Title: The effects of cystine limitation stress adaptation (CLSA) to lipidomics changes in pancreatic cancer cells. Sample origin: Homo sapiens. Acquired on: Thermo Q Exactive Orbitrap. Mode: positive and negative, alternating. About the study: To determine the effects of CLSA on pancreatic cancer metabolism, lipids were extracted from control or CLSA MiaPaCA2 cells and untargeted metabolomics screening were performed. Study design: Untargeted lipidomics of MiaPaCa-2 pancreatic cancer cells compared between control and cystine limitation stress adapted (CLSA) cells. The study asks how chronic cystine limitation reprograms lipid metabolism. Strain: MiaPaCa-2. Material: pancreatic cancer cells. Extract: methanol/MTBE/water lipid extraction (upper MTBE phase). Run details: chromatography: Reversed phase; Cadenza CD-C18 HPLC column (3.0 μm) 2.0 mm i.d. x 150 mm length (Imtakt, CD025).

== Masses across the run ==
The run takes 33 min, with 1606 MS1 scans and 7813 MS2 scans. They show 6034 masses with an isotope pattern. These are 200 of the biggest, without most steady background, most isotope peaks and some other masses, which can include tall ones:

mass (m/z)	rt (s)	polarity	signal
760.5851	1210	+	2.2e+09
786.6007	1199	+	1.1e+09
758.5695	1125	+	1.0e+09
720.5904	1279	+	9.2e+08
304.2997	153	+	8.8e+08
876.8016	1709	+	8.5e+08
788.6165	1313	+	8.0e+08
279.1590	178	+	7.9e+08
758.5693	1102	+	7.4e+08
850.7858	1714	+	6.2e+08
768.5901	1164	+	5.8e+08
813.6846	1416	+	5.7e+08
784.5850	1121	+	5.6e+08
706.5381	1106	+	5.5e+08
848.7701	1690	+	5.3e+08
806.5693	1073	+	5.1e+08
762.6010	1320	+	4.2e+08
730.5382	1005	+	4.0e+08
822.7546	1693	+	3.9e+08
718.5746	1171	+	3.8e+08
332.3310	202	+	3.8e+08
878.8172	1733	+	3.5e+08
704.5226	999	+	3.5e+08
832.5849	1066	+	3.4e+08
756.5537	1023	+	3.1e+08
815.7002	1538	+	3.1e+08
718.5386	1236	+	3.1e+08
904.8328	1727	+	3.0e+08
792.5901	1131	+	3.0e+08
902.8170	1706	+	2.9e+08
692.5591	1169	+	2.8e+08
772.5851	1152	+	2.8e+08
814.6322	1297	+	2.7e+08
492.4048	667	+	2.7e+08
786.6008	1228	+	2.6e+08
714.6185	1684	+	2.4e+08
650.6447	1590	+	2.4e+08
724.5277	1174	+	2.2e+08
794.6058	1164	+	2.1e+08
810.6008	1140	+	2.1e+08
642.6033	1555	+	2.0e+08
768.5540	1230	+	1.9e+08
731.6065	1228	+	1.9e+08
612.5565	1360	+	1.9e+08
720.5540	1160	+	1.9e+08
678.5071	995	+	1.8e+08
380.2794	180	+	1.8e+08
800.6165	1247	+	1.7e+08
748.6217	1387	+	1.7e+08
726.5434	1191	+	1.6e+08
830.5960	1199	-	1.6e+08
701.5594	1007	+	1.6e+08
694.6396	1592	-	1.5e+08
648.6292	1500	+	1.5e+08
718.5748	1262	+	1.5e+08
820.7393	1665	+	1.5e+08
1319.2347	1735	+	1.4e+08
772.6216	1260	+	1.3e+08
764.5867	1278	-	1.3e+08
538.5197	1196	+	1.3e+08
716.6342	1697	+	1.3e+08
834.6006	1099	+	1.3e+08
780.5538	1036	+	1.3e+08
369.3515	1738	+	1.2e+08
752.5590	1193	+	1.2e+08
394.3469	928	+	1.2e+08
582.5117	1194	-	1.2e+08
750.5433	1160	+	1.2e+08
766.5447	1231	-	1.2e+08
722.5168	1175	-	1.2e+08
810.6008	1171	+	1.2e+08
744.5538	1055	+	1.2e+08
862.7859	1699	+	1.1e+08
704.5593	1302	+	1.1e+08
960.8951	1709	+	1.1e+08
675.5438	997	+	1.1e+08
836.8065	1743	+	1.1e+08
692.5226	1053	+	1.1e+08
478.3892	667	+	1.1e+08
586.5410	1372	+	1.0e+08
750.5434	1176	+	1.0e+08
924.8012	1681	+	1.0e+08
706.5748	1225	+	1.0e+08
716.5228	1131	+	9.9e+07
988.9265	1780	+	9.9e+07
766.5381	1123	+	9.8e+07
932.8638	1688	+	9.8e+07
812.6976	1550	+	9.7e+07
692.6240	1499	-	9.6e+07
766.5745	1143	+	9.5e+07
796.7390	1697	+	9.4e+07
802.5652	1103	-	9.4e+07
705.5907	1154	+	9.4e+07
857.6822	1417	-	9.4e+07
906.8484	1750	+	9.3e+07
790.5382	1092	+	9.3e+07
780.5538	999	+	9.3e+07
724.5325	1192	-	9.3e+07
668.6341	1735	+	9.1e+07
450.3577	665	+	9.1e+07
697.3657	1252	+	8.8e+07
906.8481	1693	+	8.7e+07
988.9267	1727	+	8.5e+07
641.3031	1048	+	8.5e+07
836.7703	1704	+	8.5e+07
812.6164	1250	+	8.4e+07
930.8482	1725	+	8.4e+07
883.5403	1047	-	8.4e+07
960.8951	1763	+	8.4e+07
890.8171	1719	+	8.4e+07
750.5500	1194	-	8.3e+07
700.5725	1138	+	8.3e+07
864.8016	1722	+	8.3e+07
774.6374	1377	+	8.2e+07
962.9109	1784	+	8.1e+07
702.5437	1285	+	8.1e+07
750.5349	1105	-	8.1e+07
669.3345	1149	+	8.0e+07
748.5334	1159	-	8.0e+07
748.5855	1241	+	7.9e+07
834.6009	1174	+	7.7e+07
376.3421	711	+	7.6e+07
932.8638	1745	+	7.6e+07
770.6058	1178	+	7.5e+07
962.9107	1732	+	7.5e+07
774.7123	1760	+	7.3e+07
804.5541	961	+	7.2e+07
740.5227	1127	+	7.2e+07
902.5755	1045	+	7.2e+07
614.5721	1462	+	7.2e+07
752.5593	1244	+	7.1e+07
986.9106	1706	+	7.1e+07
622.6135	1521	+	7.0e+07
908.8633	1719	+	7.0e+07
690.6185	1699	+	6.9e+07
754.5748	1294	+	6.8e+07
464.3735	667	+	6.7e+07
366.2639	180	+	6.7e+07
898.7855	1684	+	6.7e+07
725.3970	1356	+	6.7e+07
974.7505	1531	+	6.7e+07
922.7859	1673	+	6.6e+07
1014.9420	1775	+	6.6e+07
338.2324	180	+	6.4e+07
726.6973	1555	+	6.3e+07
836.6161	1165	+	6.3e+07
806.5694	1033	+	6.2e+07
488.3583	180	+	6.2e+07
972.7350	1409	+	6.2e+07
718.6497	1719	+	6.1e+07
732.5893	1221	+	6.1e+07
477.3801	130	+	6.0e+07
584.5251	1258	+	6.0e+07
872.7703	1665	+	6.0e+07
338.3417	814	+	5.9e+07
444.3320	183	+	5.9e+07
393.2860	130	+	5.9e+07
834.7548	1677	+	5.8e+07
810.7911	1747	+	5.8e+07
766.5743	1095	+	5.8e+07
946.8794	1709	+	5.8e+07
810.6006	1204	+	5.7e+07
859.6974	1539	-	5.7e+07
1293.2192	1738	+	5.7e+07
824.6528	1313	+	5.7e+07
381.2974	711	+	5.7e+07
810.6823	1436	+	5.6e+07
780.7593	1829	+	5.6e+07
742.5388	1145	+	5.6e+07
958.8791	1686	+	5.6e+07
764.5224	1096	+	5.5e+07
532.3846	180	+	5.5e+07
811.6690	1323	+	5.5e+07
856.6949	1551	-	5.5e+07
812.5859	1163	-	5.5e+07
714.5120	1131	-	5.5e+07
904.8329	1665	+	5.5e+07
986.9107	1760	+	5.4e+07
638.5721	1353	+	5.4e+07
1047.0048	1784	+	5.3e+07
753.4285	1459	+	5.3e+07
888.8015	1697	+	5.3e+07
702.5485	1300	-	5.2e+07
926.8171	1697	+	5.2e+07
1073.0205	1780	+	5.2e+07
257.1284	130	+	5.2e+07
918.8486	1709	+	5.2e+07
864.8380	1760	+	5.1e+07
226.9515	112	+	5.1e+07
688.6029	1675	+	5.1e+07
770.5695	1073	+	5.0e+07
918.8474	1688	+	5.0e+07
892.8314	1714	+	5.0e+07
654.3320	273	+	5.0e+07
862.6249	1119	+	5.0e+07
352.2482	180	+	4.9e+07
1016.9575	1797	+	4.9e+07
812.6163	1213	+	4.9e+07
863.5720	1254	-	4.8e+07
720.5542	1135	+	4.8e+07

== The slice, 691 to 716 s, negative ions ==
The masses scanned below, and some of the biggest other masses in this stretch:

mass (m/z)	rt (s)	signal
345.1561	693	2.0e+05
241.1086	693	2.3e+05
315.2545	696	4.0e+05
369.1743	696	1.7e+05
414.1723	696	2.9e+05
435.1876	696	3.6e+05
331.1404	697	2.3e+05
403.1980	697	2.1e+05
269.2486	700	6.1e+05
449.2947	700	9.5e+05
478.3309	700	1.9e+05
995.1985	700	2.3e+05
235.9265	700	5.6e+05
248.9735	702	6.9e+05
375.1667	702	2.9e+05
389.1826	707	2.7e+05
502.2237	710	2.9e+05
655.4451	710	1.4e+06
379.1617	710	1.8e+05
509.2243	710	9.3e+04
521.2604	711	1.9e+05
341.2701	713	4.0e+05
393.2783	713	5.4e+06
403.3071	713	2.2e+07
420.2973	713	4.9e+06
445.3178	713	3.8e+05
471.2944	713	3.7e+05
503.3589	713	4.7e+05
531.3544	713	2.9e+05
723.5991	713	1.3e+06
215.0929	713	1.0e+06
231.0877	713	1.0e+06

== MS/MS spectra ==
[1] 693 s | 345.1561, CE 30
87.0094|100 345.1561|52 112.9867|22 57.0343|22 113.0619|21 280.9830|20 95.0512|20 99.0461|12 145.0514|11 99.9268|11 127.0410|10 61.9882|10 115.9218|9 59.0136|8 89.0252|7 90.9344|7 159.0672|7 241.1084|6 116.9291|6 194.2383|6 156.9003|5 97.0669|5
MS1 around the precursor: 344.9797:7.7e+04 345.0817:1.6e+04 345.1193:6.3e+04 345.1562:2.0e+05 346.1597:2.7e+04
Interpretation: Tentative composition C16H25O8-. This spectrum alone may not be enough to confirm it. (p = 0.67).
Fragment ions: 57.0343 C3H5O-; 59.0136 C2H3O2-; 87.0094 C3H3O3-; 89.0252 C3H5O3-; 95.0512 C6H7O-; 97.0669 C6H9O-; 99.0461 C5H7O2-; 113.0619 C6H9O2-; 127.0410 C6H7O3-; 145.0514 C6H9O4-; 159.0672 C7H11O4- (loss of C9H14O4); 241.1084 C12H17O5- (loss of C4H8O3); 345.1561 C16H25O8- precursor

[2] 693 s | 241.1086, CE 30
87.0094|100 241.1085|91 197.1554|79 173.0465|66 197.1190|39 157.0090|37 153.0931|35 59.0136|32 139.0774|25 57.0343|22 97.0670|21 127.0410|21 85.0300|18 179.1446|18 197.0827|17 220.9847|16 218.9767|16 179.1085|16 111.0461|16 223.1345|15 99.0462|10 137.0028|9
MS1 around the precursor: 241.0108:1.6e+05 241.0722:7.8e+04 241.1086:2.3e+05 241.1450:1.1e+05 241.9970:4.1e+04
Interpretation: Tentative composition C12H17O5-. This ion alone may not settle the call. (p = 0.66) The spectrum may be mixed.
Fragment ions: 57.0343 C3H5O- (loss of C9H12O4); 59.0136 C2H3O2- (loss of C10H14O3); 85.0300 C4H5O2- (loss of C8H12O3); 87.0094 C3H3O3- (loss of C9H14O2); 97.0670 C6H9O- (loss of C6H8O4); 99.0462 C5H7O2- (loss of C7H10O3); 111.0461 C6H7O2- (loss of C6H10O3); 127.0410 C6H7O3- (loss of C6H10O2); 139.0774 C8H11O2- (loss of C4H6O3); 153.0931 C9H13O2- (loss of C3H4O3); 173.0465 C7H9O5- (loss of C5H8); 179.1085 C11H15O2- (loss of CH2O3); 197.0827 C10H13O4- (loss of C2H4O); 197.1190 C11H17O3- (loss of CO2); 241.1085 C12H17O5- precursor

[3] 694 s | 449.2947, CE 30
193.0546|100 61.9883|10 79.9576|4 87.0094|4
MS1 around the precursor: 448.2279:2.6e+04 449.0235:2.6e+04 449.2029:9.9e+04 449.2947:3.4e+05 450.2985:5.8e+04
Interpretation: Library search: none. Tentative formulas, best first: C23H45O6S- 0.17.

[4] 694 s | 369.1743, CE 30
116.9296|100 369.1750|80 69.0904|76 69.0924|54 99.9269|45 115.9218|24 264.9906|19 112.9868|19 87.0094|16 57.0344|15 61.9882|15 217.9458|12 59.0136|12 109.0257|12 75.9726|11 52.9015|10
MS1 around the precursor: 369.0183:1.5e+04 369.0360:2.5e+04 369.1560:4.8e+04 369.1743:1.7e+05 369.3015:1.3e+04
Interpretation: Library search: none. Formula: undetermined. Fragments with one fitting formula: 87.0094 C3H3O3-, 59.0136 C2H3O2-, 57.0344 C3H5O-.

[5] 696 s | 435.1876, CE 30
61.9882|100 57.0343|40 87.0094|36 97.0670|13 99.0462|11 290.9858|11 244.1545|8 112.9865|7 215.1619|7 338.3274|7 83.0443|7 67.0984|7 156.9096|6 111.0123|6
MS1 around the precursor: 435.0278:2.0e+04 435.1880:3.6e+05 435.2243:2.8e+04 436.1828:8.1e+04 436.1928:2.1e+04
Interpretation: Tentative composition C19H31O11-. This ion alone may not settle the call.

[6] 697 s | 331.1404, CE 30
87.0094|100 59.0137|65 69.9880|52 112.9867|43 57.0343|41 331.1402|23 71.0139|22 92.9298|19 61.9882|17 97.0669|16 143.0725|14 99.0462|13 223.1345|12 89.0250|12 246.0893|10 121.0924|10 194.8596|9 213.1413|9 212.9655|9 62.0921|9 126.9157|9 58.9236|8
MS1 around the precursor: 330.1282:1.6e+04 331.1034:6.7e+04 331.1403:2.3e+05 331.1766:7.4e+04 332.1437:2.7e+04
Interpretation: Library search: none. Formula: undetermined. Fragments with one fitting formula: 89.0250 C3H5O3-, 87.0094 C3H3O3-, 71.0139 C3H3O2-, 59.0137 C2H3O2-, 57.0343 C3H5O-.

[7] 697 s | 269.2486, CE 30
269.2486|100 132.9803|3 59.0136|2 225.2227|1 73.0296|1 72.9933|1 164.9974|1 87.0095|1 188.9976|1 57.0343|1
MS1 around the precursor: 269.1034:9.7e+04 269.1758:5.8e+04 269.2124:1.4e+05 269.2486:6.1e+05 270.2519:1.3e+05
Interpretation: Likely formula C17H34O2 ([M-H]-, ion C17H33O2-).

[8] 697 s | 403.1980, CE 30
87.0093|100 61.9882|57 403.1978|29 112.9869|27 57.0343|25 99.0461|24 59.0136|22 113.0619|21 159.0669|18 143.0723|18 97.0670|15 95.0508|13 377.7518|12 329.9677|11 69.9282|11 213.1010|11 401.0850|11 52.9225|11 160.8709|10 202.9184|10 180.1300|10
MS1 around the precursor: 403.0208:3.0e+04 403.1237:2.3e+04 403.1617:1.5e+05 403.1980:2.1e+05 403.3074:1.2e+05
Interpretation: Tentative composition C19H31O9-. This spectrum alone may not be enough to confirm it. (p = 0.64) The spectrum may be mixed.
Fragment ions: 57.0343 C3H5O-; 59.0136 C2H3O2-; 87.0093 C3H3O3-; 95.0508 C6H7O-; 99.0461 C5H7O2-; 113.0619 C6H9O2-; 143.0723 C7H11O3-; 159.0669 C7H11O4-; 403.1978 C19H31O9- precursor

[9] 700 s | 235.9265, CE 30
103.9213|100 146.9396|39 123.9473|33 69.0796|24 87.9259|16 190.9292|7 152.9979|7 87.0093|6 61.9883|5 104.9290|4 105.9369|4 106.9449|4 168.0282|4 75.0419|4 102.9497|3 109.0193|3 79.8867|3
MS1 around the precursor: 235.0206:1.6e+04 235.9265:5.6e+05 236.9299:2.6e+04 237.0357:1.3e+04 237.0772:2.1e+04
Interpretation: Reads as inorganic or metal-containing ion. (p = 0.80)

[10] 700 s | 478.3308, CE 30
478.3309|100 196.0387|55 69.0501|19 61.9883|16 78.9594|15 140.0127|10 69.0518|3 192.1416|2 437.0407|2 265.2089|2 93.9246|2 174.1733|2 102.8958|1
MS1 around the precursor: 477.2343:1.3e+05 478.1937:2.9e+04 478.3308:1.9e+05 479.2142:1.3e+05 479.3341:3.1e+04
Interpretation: The ion is C24H49NO6P-. (p = 0.99). Likely class: Glycerophospholipids.
Fragment ions: 78.9594 O3P-; 140.0127 C2H7NO4P-; 196.0387 C5H11NO5P-; 478.3309 C24H49NO6P- precursor

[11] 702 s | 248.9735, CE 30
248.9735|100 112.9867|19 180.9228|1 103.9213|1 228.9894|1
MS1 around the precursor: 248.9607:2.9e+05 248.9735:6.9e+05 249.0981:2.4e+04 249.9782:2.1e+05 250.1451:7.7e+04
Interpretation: Reads as inorganic or metal-containing ion. (p = 0.65)

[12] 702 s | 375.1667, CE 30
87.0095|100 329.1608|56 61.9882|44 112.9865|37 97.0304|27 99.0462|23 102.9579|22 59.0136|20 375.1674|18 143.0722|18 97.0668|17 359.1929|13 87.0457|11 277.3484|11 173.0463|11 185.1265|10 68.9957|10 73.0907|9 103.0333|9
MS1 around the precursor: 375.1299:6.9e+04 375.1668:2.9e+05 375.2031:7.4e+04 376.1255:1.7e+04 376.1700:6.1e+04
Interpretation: Tentative composition C17H27O9-. This scan alone may not settle the call. (p = 0.74).
Fragment ions: 59.0136 C2H3O2-; 87.0095 C3H3O3-; 87.0457 C4H7O2-; 97.0304 C5H5O2-; 97.0668 C6H9O-; 99.0462 C5H7O2-; 143.0722 C7H11O3-; 173.0463 C7H9O5-; 329.1608 C16H25O7- (loss of CH2O2); 375.1674 C17H27O9- precursor

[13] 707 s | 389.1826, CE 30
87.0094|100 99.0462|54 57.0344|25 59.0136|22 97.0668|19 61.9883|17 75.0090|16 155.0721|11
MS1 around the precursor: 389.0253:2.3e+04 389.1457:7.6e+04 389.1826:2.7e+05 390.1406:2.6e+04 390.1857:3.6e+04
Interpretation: Tentative composition C18H29O9-. (p = 0.62).
Fragment ions: 57.0344 C3H5O-; 59.0136 C2H3O2-; 75.0090 C2H3O3-; 87.0094 C3H3O3-; 97.0668 C6H9O-; 99.0462 C5H7O2-; 155.0721 C8H11O3-

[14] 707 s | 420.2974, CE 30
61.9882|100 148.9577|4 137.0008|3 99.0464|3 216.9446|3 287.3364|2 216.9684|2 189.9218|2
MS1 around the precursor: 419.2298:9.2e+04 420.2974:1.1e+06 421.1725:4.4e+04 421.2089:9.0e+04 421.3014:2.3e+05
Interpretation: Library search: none. Tentative formulas, best first: C21H42NO7- 0.44.

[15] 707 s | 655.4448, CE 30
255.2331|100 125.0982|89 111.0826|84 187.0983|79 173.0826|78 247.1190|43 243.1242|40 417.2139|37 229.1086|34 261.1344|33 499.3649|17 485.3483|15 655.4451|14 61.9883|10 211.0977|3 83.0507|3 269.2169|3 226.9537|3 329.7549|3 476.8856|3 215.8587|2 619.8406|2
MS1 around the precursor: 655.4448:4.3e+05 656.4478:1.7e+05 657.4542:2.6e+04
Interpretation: Tentative composition C36H63O10-.
Fragment ions: 111.0826 C7H11O-; 125.0982 C8H13O-; 173.0826 C8H13O4-; 187.0983 C9H15O4-; 229.1086 C11H17O5-; 243.1242 C12H19O5-; 247.1190 C11H19O6-; 255.2331 C16H31O2-; 261.1344 C12H21O6-; 417.2139 C20H33O9-; 485.3483 C27H49O7- (loss of C9H14O3); 499.3649 C28H51O7- (loss of C8H12O3); 655.4451 C36H63O10- precursor

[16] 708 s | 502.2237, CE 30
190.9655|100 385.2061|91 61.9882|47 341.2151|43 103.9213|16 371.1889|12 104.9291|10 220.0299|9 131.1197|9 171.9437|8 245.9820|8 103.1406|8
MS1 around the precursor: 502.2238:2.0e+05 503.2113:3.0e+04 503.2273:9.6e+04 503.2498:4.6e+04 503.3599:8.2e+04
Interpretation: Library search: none. Tentative formulas, best first: C22H36N3O8S- 0.11. Fragments with one fitting formula: 131.1197 C6H15N2O-.

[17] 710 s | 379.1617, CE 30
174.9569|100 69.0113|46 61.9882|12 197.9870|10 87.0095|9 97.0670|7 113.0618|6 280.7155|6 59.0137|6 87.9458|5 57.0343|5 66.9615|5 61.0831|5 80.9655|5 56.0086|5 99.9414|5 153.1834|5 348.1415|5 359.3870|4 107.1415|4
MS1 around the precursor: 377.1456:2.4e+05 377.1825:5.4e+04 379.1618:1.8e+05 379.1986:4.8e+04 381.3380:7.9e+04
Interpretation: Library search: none. Formula: undetermined. Fragments with one fitting formula: 87.0095 C3H3O3-, 59.0137 C2H3O2-, 57.0343 C3H5O-.

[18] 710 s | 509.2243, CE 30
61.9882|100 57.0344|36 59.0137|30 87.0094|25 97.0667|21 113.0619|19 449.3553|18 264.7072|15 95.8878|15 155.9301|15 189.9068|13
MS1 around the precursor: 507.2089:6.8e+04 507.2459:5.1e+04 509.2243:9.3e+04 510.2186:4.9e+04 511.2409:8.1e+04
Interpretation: Tentative composition C22H37O13-. This ion alone may not settle the call.

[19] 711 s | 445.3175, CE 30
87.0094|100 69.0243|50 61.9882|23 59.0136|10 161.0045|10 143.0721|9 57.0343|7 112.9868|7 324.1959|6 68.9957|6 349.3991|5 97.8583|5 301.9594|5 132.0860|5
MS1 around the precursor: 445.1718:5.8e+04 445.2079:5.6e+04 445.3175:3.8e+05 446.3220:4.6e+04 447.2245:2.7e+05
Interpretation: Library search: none. Formula: undetermined. Fragments with one fitting formula: 143.0721 C7H11O3-, 87.0094 C3H3O3-, 59.0136 C2H3O2-, 57.0343 C3H5O-.

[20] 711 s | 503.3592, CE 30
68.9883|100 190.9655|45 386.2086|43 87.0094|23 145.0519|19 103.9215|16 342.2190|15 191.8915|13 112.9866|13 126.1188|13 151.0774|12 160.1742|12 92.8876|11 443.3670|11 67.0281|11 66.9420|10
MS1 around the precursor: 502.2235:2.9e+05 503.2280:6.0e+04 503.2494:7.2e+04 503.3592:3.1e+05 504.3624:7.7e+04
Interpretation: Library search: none. Formula: undetermined. Fragments with one fitting formula: 145.0519 C7H5N4-, 87.0094 C3H3O3-.

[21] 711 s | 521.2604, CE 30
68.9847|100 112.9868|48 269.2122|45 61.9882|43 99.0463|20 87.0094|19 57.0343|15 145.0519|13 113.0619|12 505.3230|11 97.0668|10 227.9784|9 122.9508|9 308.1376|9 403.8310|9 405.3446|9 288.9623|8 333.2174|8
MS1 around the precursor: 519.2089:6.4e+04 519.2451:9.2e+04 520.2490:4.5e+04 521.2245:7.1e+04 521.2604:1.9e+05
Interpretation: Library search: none. Formula: undetermined. Fragments with one fitting formula: 145.0519 C7H5N4-, 87.0094 C3H3O3-, 57.0343 C3H5O-.

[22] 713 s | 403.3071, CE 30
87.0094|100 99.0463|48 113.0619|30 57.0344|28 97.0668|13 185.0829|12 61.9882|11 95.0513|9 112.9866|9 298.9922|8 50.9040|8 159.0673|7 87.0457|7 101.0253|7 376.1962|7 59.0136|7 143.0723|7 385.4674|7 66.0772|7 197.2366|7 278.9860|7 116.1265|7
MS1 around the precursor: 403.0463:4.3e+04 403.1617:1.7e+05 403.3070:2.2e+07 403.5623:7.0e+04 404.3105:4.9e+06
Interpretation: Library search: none. Formula: undetermined. Fragments with one fitting formula: 87.0457 C4H7O2-, 87.0094 C3H3O3-, 59.0136 C2H3O2-, 57.0344 C3H5O-.

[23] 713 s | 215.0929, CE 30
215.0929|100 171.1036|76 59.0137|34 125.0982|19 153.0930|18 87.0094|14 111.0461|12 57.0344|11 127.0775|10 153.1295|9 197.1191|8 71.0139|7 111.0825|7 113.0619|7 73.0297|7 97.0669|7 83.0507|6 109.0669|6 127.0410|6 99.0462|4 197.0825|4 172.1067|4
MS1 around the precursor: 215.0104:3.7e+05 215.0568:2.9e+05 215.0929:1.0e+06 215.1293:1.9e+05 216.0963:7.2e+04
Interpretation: Tentative composition C10H15O5-. (p = 0.84).
Fragment ions: 57.0344 C3H5O- (loss of C7H10O4); 59.0137 C2H3O2- (loss of C8H12O3); 71.0139 C3H3O2- (loss of C7H12O3); 73.0297 C3H5O2- (loss of C7H10O3); 83.0507 C5H7O- (loss of C5H8O4); 87.0094 C3H3O3- (loss of C7H12O2); 97.0669 C6H9O- (loss of C4H6O4); 99.0462 C5H7O2- (loss of C5H8O3); 109.0669 C7H9O- (loss of C3H6O4); 111.0461 C6H7O2- (loss of C4H8O3); 111.0825 C7H11O- (loss of C3H4O4); 113.0619 C6H9O2- (loss of C4H6O3); 125.0982 C8H13O- (loss of C2H2O4); 127.0410 C6H7O3- (loss of C4H8O2); 127.0775 C7H11O2- (loss of C3H4O3); 153.0930 C9H13O2- (loss of CH2O3); 171.1036 C9H15O3- (loss of CO2); 197.0825 C10H13O4- (loss of H2O); 215.0929 C10H15O5- precursor

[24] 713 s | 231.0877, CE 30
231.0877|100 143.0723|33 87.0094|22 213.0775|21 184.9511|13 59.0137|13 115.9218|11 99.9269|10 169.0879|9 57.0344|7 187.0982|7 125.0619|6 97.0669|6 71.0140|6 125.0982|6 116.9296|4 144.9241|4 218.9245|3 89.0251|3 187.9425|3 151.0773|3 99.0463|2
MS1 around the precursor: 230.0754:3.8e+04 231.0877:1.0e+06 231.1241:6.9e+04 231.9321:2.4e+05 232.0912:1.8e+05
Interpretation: The ion is C10H15O6-. (p = 1.00).
Fragment ions: 57.0344 C3H5O- (loss of C7H10O5); 59.0137 C2H3O2- (loss of C8H12O4); 71.0140 C3H3O2- (loss of C7H12O4); 87.0094 C3H3O3- (loss of C7H12O3); 89.0251 C3H5O3- (loss of C7H10O3); 97.0669 C6H9O- (loss of C4H6O5); 125.0619 C7H9O2- (loss of C3H6O4); 125.0982 C8H13O- (loss of C2H2O5); 143.0723 C7H11O3- (loss of C3H4O3); 151.0773 C9H11O2- (loss of CH4O4); 169.0879 C9H13O3- (loss of CH2O3); 187.0982 C9H15O4- (loss of CO2); 213.0775 C10H13O5- (loss of H2O); 231.0877 C10H15O6- precursor

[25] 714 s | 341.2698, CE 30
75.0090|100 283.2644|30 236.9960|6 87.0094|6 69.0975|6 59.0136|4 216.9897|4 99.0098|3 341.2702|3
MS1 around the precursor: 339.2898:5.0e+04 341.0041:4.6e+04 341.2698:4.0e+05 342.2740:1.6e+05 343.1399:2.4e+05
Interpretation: Likely formula C20H38O4 ([M-H]-, ion C20H37O4-). (p = 0.98).
Structure candidates for C20H38O4 [M-H]-, most likely first: FAHFA 18:0/2:0, CCCCCCCCCCCCCCCCCC(=O)OCC(=O)O 0.09; (2-hydroxyacetyl) octadecanoate, CCCCCCCCCCCCCCCCCC(=O)OC(=O)CO 0.04; not listed 0.87
Fragment ions: 59.0136 C2H3O2-; 75.0090 C2H3O3-; 87.0094 C3H3O3-; 283.2644 C18H35O2- (loss of C2H2O2); 341.2702 C20H37O4- precursor

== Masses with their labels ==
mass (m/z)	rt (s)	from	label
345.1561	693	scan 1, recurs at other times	tentatively C16H25O8- (perhaps background, or a peak's tail)
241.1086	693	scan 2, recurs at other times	tentatively C12H17O5- (the spectrum may be mixed) (perhaps background, or a peak's tail)
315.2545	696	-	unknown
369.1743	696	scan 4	unknown
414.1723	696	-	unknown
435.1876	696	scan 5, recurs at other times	tentatively C19H31O11- (perhaps background, or a peak's tail)
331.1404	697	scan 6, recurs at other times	unknown (perhaps background, or a peak's tail)
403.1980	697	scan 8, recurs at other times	tentatively C19H31O9- (the spectrum may be mixed) (perhaps background, or a peak's tail)
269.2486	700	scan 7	probably C17H34O2 [M-H]-
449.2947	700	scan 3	unknown
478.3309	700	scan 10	C24H49NO6P-
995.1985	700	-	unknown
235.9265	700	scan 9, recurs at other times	probably an inorganic or metal-containing ion (perhaps background, or a peak's tail)
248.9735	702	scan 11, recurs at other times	probably an inorganic or metal-containing ion (perhaps background, or a peak's tail)
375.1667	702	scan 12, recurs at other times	tentatively C17H27O9- (perhaps background, or a peak's tail)
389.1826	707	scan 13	tentatively C18H29O9-
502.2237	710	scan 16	unknown
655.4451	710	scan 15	tentatively C36H63O10-
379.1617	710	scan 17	unknown
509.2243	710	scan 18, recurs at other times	tentatively C22H37O13- (perhaps background, or a peak's tail)
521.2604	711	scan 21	unknown
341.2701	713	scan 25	probably C20H38O4 [M-H]-
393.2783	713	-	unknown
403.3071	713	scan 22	unknown
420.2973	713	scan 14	unknown
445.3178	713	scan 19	unknown
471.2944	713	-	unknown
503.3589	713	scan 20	unknown
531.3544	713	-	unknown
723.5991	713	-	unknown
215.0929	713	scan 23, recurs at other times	tentatively C10H15O5- (perhaps background, or a peak's tail)
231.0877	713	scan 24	C10H15O6-